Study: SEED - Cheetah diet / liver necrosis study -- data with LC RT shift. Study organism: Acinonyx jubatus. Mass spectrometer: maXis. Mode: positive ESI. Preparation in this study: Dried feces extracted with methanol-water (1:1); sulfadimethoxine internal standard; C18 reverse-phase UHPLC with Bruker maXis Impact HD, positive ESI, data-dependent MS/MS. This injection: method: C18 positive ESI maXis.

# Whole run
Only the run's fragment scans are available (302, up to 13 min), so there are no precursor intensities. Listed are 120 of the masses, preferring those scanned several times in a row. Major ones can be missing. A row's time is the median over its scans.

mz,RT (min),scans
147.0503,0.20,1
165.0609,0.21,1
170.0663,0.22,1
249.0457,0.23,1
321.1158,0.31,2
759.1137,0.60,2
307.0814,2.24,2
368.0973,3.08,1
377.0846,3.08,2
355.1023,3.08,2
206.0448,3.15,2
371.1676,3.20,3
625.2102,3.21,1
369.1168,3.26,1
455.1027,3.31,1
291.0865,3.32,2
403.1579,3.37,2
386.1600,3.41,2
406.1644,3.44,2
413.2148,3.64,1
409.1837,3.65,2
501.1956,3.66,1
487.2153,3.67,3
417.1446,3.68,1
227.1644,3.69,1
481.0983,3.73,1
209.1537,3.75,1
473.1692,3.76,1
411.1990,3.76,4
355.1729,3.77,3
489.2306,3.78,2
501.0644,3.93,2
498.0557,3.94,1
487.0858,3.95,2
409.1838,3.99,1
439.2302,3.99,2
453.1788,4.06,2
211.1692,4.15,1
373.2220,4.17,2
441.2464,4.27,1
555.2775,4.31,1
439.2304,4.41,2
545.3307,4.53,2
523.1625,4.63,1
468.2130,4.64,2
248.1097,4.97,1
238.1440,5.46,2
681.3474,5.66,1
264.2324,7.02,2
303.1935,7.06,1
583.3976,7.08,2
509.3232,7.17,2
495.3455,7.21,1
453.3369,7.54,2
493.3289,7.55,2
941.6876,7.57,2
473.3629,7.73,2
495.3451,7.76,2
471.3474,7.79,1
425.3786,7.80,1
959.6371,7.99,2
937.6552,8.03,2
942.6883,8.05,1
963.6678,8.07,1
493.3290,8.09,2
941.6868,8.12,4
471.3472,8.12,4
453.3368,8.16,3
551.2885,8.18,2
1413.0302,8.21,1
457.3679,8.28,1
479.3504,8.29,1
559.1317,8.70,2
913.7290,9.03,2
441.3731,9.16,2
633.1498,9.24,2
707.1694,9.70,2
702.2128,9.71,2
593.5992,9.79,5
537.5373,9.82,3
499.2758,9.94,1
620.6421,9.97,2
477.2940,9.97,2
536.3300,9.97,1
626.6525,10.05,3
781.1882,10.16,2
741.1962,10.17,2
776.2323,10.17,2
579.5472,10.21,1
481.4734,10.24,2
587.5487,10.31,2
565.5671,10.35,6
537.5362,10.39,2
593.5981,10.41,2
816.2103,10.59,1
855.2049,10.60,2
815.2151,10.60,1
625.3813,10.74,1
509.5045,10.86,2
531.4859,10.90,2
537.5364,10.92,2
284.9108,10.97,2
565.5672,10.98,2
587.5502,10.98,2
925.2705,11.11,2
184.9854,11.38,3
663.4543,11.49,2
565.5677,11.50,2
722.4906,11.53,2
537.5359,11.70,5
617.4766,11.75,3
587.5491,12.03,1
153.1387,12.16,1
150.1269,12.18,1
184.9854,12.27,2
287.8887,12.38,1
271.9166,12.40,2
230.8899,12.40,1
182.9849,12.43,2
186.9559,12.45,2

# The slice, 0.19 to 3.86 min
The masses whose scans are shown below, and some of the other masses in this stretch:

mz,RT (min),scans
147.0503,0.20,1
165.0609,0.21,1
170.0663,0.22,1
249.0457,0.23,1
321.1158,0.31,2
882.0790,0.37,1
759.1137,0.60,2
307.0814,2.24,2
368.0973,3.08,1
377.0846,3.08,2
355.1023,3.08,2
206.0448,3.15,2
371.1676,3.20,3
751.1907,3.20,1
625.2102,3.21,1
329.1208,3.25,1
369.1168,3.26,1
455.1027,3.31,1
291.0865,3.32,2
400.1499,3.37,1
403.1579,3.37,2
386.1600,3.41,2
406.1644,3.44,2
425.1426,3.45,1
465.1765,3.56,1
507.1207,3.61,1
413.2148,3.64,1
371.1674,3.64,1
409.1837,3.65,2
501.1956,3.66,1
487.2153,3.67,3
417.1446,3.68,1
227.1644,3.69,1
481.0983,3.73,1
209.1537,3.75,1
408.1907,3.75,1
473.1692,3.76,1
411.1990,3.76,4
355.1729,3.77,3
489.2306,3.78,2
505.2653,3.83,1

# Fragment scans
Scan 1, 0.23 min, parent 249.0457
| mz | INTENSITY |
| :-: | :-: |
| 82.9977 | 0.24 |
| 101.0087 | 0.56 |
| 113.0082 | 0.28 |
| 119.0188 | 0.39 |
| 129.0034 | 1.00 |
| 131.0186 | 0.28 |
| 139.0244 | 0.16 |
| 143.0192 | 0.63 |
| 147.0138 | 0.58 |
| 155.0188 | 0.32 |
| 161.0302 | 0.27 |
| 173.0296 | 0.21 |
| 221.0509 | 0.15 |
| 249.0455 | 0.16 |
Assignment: Precursor loses CO to 221.0509.

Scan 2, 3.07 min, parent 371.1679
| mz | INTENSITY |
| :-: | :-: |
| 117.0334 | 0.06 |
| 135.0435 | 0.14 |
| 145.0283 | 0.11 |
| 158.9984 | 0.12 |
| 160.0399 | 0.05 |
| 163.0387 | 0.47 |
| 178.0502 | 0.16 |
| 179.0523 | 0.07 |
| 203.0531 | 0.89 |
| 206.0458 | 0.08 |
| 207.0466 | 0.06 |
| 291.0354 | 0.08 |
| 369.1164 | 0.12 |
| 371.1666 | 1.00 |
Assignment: Tentative composition C16H28NaO8+.
Annotated peaks: 371.1666 C16H28NaO8+ precursor; 207.0466 C5H12NaO7+; 203.0531 C6H12NaO6+; 163.0387 C9H7O3+; 145.0283 C9H5O2+; 135.0435 C8H7O2+; 117.0334 C8H5O+

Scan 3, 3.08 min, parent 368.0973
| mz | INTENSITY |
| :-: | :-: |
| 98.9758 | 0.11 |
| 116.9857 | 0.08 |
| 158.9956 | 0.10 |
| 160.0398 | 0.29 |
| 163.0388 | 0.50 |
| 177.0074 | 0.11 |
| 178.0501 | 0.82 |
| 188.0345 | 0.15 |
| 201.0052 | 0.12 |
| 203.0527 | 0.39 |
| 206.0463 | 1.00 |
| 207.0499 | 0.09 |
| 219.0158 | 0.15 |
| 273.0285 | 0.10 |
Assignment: Precursor loses C6H12O6 to 188.0345.

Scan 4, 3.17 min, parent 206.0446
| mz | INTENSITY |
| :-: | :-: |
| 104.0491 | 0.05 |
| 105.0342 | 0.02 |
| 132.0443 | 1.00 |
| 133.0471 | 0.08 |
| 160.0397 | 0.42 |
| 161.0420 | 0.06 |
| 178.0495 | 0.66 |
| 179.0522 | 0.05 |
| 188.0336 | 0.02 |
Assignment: C10H7NO4, seen as [M+H]+. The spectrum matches xanthurenic acid, O=C(O)c1cc(O)c2cccc(O)c2n1 (MSI level 2). (Organoheterocyclic compounds / Quinolines and derivatives).
Annotated peaks: 178.0495 C9H8NO3+; 160.0397 C9H6NO2+; 132.0443 C8H6NO+; 104.0491 C7H6N+

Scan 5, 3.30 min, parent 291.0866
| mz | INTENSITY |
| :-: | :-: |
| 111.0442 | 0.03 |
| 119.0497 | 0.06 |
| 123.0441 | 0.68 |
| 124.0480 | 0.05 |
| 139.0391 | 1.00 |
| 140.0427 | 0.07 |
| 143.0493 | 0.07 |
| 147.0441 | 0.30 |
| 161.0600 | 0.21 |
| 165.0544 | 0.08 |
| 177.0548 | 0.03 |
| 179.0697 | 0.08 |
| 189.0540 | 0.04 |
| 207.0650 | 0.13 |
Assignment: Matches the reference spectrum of epicatechin. Formula C15H14O6, ion [M+H]+, structure Oc1cc(O)c2c(c1)OC(c1ccc(O)c(O)c1)C(O)C2. Alternative with the same formula: 3`,4,4`,5,7-Pentahydroxyflavan (Oc1cc(O)c2c(c1)OC(c1ccc(O)c(O)c1)CC2O).
Annotated peaks: 207.0650 C11H11O4+; 189.0540 C11H9O3+; 179.0697 C10H11O3+; 177.0548 C10H9O3+; 165.0544 C9H9O3+; 161.0600 C10H9O2+; 147.0441 C9H7O2+; 143.0493 C10H7O+; 139.0391 C7H7O3+; 123.0441 C7H7O2+; 119.0497 C8H7O+; 111.0442 C6H7O2+

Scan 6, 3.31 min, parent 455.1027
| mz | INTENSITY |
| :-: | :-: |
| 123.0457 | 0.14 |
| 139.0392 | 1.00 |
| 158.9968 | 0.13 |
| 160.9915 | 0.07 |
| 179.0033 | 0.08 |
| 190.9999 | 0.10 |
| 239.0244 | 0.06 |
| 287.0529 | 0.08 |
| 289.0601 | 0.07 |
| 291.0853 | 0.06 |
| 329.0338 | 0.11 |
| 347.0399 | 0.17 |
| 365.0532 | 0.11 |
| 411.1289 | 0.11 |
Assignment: By mass alone: 139.0392 C7H7O3+. Formula candidates: C21H19N4O6S+, score 0.14.

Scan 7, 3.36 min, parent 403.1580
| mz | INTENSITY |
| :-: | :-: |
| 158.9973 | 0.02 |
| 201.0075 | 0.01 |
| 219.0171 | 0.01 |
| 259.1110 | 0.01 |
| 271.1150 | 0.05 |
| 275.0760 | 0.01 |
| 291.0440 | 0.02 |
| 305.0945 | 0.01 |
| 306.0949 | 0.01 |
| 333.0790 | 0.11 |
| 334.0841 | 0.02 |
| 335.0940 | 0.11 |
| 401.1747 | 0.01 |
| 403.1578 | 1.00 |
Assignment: Precursor loses C5H8 to 335.0940, C5H8O4 to 271.1150. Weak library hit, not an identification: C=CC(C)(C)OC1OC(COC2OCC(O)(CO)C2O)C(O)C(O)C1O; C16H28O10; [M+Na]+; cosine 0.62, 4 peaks.

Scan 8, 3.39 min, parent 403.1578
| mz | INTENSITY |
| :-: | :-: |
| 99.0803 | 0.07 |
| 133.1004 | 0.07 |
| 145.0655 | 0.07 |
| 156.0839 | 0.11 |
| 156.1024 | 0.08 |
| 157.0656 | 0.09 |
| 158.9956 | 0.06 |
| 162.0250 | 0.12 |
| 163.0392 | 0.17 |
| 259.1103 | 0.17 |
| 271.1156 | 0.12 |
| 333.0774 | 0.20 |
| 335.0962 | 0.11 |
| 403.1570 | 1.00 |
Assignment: Precursor loses C5H8 to 335.0962, C5H8O4 to 271.1156. By mass alone: 156.1024 C8H14NO2+, 133.1004 C10H13+.

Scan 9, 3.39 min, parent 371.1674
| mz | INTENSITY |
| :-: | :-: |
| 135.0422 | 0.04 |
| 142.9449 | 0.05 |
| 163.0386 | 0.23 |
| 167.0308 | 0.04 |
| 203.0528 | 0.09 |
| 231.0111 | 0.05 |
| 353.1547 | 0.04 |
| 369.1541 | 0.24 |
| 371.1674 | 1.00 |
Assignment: Tentative composition C16H28NaO8+.
Annotated peaks: 371.1674 C16H28NaO8+ precursor; 231.0111 C6H8NaO8+; 203.0528 C6H12NaO6+; 167.0308 C6H8NaO4+; 163.0386 C9H7O3+; 135.0422 C6H8NaO2+

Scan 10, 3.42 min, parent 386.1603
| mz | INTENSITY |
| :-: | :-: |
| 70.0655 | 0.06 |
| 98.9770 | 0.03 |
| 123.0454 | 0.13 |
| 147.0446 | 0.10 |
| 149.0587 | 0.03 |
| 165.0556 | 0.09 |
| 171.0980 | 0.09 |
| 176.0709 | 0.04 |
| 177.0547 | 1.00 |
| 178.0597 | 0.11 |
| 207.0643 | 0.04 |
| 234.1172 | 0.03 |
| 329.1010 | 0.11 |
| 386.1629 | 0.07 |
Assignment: The ion is C21H24NO6+.
Annotated peaks: 386.1629 C21H24NO6+ precursor; 329.1010 C18H17O6+; 207.0643 C11H11O4+; 177.0547 C10H9O3+; 165.0556 C9H9O3+; 147.0446 C9H7O2+; 70.0655 C4H8N+

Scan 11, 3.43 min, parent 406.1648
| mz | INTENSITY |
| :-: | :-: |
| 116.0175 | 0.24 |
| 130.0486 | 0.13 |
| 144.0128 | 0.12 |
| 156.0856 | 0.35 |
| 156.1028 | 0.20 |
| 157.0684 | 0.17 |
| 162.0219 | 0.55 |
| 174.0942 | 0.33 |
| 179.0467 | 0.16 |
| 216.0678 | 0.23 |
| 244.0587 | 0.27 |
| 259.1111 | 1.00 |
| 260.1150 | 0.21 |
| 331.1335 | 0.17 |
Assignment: Ion C16H28N3O7S+, likely [M+H]+ of C16H27N3O7S; structure open.
Candidates for C16H27N3O7S [M+H]+, with the chance of each: CCCC(CC=O)SCC(NC(=O)CCC(N)C(=O)O)C(=O)NCC(=O)O: 0.37; not listed: 0.63
Annotated peaks: 331.1335 C14H23N2O5S+; 259.1111 C11H19N2O3S+; 244.0587 C5H14N3O6S+; 174.0942 C8H16NOS+; 162.0219 C5H8NO3S+; 157.0684 C8H13OS+; 156.1028 C8H14NO2+; 116.0175 C4H6NOS+

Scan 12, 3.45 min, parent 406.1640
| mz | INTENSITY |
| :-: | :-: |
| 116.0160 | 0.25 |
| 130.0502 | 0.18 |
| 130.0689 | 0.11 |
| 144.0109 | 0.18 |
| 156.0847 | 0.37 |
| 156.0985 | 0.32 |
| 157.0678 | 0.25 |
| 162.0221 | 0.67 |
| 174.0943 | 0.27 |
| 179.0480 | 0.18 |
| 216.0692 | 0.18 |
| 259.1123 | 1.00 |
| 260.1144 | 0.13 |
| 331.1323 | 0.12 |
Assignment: Ion C16H28N3O7S+, likely [M+H]+ of C16H27N3O7S; structure open. Class: Carboxylic acids and derivatives.
Candidates for C16H27N3O7S [M+H]+, with the chance of each: CCCC(CC=O)SCC(NC(=O)CCC(N)C(=O)O)C(=O)NCC(=O)O: 0.37; not listed: 0.63
Annotated peaks: 331.1323 C14H23N2O5S+; 259.1123 C11H19N2O3S+; 216.0692 C9H14NO3S+; 179.0480 C5H11N2O3S+; 174.0943 C8H16NOS+; 162.0221 C5H8NO3S+; 157.0678 C8H13OS+; 156.0847 C8H14NS+; 144.0109 C5H6NO2S+; 130.0689 C6H12NS+; 130.0502 C5H8NO3+; 116.0160 C4H6NOS+

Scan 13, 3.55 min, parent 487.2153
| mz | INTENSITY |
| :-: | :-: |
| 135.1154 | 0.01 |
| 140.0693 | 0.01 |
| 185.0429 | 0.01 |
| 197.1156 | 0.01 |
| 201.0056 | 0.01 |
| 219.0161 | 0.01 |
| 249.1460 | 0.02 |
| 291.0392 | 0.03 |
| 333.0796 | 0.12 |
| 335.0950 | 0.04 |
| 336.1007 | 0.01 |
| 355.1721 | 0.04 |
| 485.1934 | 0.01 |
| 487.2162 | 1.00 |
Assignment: Ion C21H36NaO11+, likely [M+Na]+ of C21H36O11; structure open.
Candidates for C21H36O11 [M+Na]+, with the chance of each: C=CC(C)(CCC=C(C)CO)OC1OC(COC2OCC(O)C(O)C2O)C(O)C(O)C1O: 0.29; C=CC(C)(O)CCC=C(C)COC1OC(COC2OCC(O)C(O)C2O)C(O)C(O)C1O: 0.04; not listed: 0.67
Annotated peaks: 487.2162 C21H36NaO11+ precursor; 355.1721 C16H28NaO7+; 335.0950 C11H20NaO10+; 333.0796 C11H18NaO10+; 249.1460 C13H22NaO3+; 197.1156 C9H18NaO3+; 185.0429 C6H10NaO5+

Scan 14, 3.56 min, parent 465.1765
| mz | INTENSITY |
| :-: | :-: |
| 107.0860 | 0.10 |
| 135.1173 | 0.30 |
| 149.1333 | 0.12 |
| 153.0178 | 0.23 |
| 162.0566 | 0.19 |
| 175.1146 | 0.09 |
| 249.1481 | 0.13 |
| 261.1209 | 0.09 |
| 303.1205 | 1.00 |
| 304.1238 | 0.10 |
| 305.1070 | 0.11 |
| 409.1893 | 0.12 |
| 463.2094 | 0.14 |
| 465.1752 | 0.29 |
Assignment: By mass alone: 149.1333 C11H17+, 135.1173 C10H15+, 107.0860 C8H11+.

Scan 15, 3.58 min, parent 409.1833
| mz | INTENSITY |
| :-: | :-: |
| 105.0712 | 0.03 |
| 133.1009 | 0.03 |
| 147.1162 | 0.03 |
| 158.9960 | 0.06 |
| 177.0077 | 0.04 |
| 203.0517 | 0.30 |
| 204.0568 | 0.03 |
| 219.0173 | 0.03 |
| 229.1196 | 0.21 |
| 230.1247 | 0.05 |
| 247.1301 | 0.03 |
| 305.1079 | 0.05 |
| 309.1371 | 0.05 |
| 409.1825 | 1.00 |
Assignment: Ion C19H30NaO8+, likely [M+Na]+ of C19H30O8; structure open.
Annotated peaks: 409.1825 C19H30NaO8+ precursor; 247.1301 C13H20NaO3+; 229.1196 C13H18NaO2+; 203.0517 C6H12NaO6+; 147.1162 C11H15+; 133.1009 C10H13+

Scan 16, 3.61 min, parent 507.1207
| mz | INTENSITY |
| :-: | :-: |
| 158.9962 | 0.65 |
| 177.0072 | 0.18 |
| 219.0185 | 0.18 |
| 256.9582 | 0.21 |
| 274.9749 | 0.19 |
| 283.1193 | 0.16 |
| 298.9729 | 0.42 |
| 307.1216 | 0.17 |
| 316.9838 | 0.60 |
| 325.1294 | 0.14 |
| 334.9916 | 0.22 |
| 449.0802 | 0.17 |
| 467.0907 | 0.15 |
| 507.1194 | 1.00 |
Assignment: Unknown.

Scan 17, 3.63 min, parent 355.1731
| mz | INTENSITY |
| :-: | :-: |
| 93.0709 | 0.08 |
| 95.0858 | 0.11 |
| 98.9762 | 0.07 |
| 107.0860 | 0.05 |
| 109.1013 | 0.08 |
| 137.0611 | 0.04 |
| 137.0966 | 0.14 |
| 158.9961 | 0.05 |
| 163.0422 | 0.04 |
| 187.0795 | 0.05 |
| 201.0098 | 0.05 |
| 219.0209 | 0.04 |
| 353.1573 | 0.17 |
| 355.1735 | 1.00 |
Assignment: Tentative composition C16H28NaO7+. A better scan would help confirm this.

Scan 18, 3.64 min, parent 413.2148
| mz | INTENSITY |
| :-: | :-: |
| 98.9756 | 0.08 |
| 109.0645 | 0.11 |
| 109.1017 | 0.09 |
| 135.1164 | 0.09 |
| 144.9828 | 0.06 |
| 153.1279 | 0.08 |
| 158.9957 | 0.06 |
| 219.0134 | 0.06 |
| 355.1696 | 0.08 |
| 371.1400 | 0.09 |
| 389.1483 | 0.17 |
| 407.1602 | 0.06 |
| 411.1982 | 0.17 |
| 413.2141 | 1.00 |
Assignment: By mass alone: 153.1279 C10H17O+, 135.1164 C10H15+, 109.1017 C8H13+.

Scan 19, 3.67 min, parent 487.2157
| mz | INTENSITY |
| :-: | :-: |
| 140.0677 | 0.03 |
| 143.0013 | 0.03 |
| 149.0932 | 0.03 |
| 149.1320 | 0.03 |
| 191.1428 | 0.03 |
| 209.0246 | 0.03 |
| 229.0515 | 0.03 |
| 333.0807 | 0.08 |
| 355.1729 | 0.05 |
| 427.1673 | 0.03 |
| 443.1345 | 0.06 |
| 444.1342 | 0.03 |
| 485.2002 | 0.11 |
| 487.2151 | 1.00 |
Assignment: Tentative composition C21H36NaO11+.

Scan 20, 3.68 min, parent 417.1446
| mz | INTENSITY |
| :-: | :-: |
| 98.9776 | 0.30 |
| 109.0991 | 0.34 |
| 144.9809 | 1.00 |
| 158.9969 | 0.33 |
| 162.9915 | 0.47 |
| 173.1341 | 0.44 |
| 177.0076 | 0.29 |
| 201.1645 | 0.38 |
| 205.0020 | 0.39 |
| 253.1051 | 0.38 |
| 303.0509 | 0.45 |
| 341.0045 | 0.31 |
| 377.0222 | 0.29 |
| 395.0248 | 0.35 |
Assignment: Not annotated.

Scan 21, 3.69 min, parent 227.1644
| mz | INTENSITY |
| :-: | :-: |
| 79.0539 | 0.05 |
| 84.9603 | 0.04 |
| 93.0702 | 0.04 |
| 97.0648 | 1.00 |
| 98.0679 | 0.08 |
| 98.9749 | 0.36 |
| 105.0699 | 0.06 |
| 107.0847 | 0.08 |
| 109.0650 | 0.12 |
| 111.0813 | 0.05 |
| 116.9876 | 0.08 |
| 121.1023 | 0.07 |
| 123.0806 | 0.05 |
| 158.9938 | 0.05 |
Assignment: Ion C13H23O3+, likely [M+H]+ of C13H22O3; structure open.
Annotated peaks: 123.0806 C8H11O+; 111.0813 C7H11O+; 109.0650 C7H9O+; 107.0847 C8H11+; 105.0699 C8H9+; 97.0648 C6H9O+; 93.0702 C7H9+; 79.0539 C6H7+

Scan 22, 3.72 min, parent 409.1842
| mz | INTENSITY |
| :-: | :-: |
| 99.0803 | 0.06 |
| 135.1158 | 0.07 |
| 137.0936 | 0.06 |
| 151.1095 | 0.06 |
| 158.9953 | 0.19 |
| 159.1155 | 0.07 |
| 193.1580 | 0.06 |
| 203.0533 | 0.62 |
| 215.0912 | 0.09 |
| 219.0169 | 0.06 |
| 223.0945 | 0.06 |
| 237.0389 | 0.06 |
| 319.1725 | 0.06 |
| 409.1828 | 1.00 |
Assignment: Ion C19H30NaO8+, likely [M+Na]+ of C19H30O8; structure open. A better scan would help confirm this.
Annotated peaks: 409.1828 C19H30NaO8+ precursor; 223.0945 C10H16NaO4+; 215.0912 C10H15O5+; 203.0533 C6H12NaO6+; 193.1580 C13H21O+; 151.1095 C8H16NaO+; 137.0936 C7H14NaO+; 99.0803 C6H11O+

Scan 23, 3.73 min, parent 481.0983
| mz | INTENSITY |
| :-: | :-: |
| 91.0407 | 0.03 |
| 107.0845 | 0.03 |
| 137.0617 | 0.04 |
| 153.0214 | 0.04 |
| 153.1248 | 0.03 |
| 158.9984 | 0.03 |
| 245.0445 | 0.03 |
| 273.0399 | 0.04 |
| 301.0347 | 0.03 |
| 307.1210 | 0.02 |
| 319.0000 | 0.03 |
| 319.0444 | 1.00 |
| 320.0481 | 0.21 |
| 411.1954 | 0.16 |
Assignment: Precursor loses C6H10O5 to 319.0444. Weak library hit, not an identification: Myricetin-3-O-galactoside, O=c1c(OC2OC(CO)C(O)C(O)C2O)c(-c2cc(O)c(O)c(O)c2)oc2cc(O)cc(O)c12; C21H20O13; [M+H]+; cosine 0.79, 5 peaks.

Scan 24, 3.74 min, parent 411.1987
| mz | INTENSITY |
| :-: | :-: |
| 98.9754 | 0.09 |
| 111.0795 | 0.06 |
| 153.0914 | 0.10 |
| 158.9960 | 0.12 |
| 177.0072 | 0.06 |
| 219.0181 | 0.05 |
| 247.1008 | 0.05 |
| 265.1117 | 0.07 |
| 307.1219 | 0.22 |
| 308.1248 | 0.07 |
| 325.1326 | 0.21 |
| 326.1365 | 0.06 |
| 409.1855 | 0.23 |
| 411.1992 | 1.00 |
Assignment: No confident match or formula.

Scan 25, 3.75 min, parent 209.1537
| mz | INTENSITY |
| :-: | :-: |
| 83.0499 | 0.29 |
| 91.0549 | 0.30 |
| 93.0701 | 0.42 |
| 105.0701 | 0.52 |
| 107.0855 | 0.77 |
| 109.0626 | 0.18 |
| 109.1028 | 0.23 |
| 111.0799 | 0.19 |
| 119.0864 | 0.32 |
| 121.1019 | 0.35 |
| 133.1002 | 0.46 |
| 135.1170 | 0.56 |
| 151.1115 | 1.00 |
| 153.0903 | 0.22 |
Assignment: The ion is C13H21O2+.
Annotated peaks: 153.0903 C9H13O2+; 151.1115 C10H15O+; 135.1170 C10H15+; 121.1019 C9H13+; 119.0864 C9H11+; 111.0799 C7H11O+; 107.0855 C8H11+; 105.0701 C8H9+; 93.0701 C7H9+; 91.0549 C7H7+; 83.0499 C5H7O+

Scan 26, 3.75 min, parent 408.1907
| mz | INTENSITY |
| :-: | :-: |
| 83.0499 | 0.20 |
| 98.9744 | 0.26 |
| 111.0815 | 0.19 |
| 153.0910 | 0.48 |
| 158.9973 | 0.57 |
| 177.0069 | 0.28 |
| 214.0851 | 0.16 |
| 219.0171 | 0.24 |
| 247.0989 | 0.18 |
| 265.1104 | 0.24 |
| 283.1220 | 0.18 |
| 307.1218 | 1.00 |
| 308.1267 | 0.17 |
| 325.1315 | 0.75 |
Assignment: By mass alone: 83.0499 C5H7O+.

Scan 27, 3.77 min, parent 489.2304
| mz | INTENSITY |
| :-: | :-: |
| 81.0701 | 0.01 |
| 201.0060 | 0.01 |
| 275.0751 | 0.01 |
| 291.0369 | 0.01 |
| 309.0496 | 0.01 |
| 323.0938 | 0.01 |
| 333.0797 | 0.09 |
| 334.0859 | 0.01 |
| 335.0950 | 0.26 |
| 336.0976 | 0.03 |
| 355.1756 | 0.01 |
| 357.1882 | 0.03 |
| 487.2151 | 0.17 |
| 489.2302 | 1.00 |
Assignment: Ion C21H38NaO11+, likely [M+Na]+ of C21H38O11; structure open.
Annotated peaks: 489.2302 C21H38NaO11+ precursor; 357.1882 C16H30NaO7+; 335.0950 C11H20NaO10+; 333.0797 C11H18NaO10+

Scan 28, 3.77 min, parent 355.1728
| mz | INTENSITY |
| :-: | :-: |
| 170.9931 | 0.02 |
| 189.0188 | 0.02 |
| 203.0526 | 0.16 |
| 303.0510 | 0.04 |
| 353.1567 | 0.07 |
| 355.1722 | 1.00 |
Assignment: Ion C16H28NaO7+, likely [M+Na]+ of C16H28O7; structure open.
Candidates for C16H28O7 [M+Na]+, with the chance of each: CC(C)C1(OC2OC(CO)C(O)C(O)C2O)CC=C(CO)CC1: 0.12; 6Z-8-Hydroxygeraniol 8-O-glucoside, CC(=CCCC(C)=CCOC1OC(CO)C(O)C(O)C1O)CO: 0.04; p-Menth-1-ene-4,6-diol 4-glucoside, CC1=CCC(OC2OC(CO)C(O)C(O)C2O)(C(C)C)CC1O: 0.04; not listed: 0.80
Annotated peaks: 355.1722 C16H28NaO7+ precursor; 203.0526 C6H12NaO6+

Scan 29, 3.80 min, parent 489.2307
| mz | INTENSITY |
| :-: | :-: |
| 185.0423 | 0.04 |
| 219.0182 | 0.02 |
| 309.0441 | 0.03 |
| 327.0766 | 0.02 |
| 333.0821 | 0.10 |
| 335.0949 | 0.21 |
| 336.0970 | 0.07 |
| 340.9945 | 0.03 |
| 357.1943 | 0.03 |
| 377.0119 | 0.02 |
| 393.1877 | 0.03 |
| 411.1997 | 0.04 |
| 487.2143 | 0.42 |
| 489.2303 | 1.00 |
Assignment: Ion C21H38NaO11+, likely [M+Na]+ of C21H38O11; structure open.

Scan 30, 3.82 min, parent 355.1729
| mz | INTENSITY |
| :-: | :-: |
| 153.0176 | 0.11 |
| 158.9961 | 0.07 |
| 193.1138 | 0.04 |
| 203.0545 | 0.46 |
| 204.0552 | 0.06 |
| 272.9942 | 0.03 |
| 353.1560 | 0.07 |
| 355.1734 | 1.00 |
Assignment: Tentative composition C16H28NaO7+.
Candidates for C16H28O7 [M+Na]+, with the chance of each: p-Menth-1-ene-4,6-diol 4-glucoside, CC1=CCC(OC2OC(CO)C(O)C(O)C2O)(C(C)C)CC1O: 0.04; CC(C)C1(OC2OC(CO)C(O)C(O)C2O)CC=C(CO)CC1: 0.04; 6Z-8-Hydroxygeraniol 8-O-glucoside, CC(=CCCC(C)=CCOC1OC(CO)C(O)C(O)C1O)CO: 0.03; not listed: 0.89
Annotated peaks: 355.1734 C16H28NaO7+ precursor; 203.0545 C8H11O6+; 153.0176 C7H5O4+

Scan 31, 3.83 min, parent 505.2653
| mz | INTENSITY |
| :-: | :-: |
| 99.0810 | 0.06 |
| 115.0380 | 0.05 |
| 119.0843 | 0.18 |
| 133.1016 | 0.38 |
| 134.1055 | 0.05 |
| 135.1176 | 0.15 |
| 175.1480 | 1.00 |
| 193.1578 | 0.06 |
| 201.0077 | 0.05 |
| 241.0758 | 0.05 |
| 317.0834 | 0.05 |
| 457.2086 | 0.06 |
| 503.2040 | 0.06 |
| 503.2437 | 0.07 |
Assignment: The ion is C24H41O11+.
Annotated peaks: 457.2086 C22H33O10+; 193.1578 C13H21O+; 175.1480 C13H19+; 135.1176 C10H15+; 133.1016 C10H13+; 99.0810 C6H11O+

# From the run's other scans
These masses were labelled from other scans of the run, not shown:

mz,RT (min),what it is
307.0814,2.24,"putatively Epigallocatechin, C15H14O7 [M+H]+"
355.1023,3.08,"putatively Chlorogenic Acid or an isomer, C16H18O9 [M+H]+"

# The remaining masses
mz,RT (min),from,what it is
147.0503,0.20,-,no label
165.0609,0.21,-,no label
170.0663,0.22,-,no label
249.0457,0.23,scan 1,no label
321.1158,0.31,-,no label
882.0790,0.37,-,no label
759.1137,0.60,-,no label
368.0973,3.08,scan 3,no label
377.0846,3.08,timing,probably [M+Na]+ of the molecule that gives 355.1023 (putatively Chlorogenic Acid or an isomer)
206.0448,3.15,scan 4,"putatively xanthurenic acid, C10H7NO4 [M+H]+"
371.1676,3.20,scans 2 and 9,tentatively C16H28NaO8+
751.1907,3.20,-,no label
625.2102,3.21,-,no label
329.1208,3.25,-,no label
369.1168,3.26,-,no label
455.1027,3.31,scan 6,no label
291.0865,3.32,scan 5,"putatively epicatechin or an isomer, C15H14O6 [M+H]+"
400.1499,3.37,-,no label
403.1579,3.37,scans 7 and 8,no label
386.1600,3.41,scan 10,C21H24NO6+
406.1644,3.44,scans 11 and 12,probably C16H27N3O7S [M+H]+
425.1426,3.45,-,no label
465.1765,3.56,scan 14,no label
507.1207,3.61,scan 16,no label
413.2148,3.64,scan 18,no label
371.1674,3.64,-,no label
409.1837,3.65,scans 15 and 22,probably C19H30O8 [M+Na]+
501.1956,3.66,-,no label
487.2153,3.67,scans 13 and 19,probably C21H36O11 [M+Na]+
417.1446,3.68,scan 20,no label
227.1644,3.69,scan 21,probably C13H22O3 [M+H]+
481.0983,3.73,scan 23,no label
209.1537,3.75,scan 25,C13H21O2+
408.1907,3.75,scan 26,no label
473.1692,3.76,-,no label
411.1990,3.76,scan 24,no label
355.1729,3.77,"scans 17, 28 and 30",probably C16H28O7 [M+Na]+
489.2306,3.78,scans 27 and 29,probably C21H38O11 [M+Na]+
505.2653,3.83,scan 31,C24H41O11+

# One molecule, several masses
- At 3.08 min, 2 masses probably come from one molecule, putatively Chlorogenic Acid or an isomer (C16H18O9): 355.1023 [M+H]+ and 377.0846 [M+Na]+.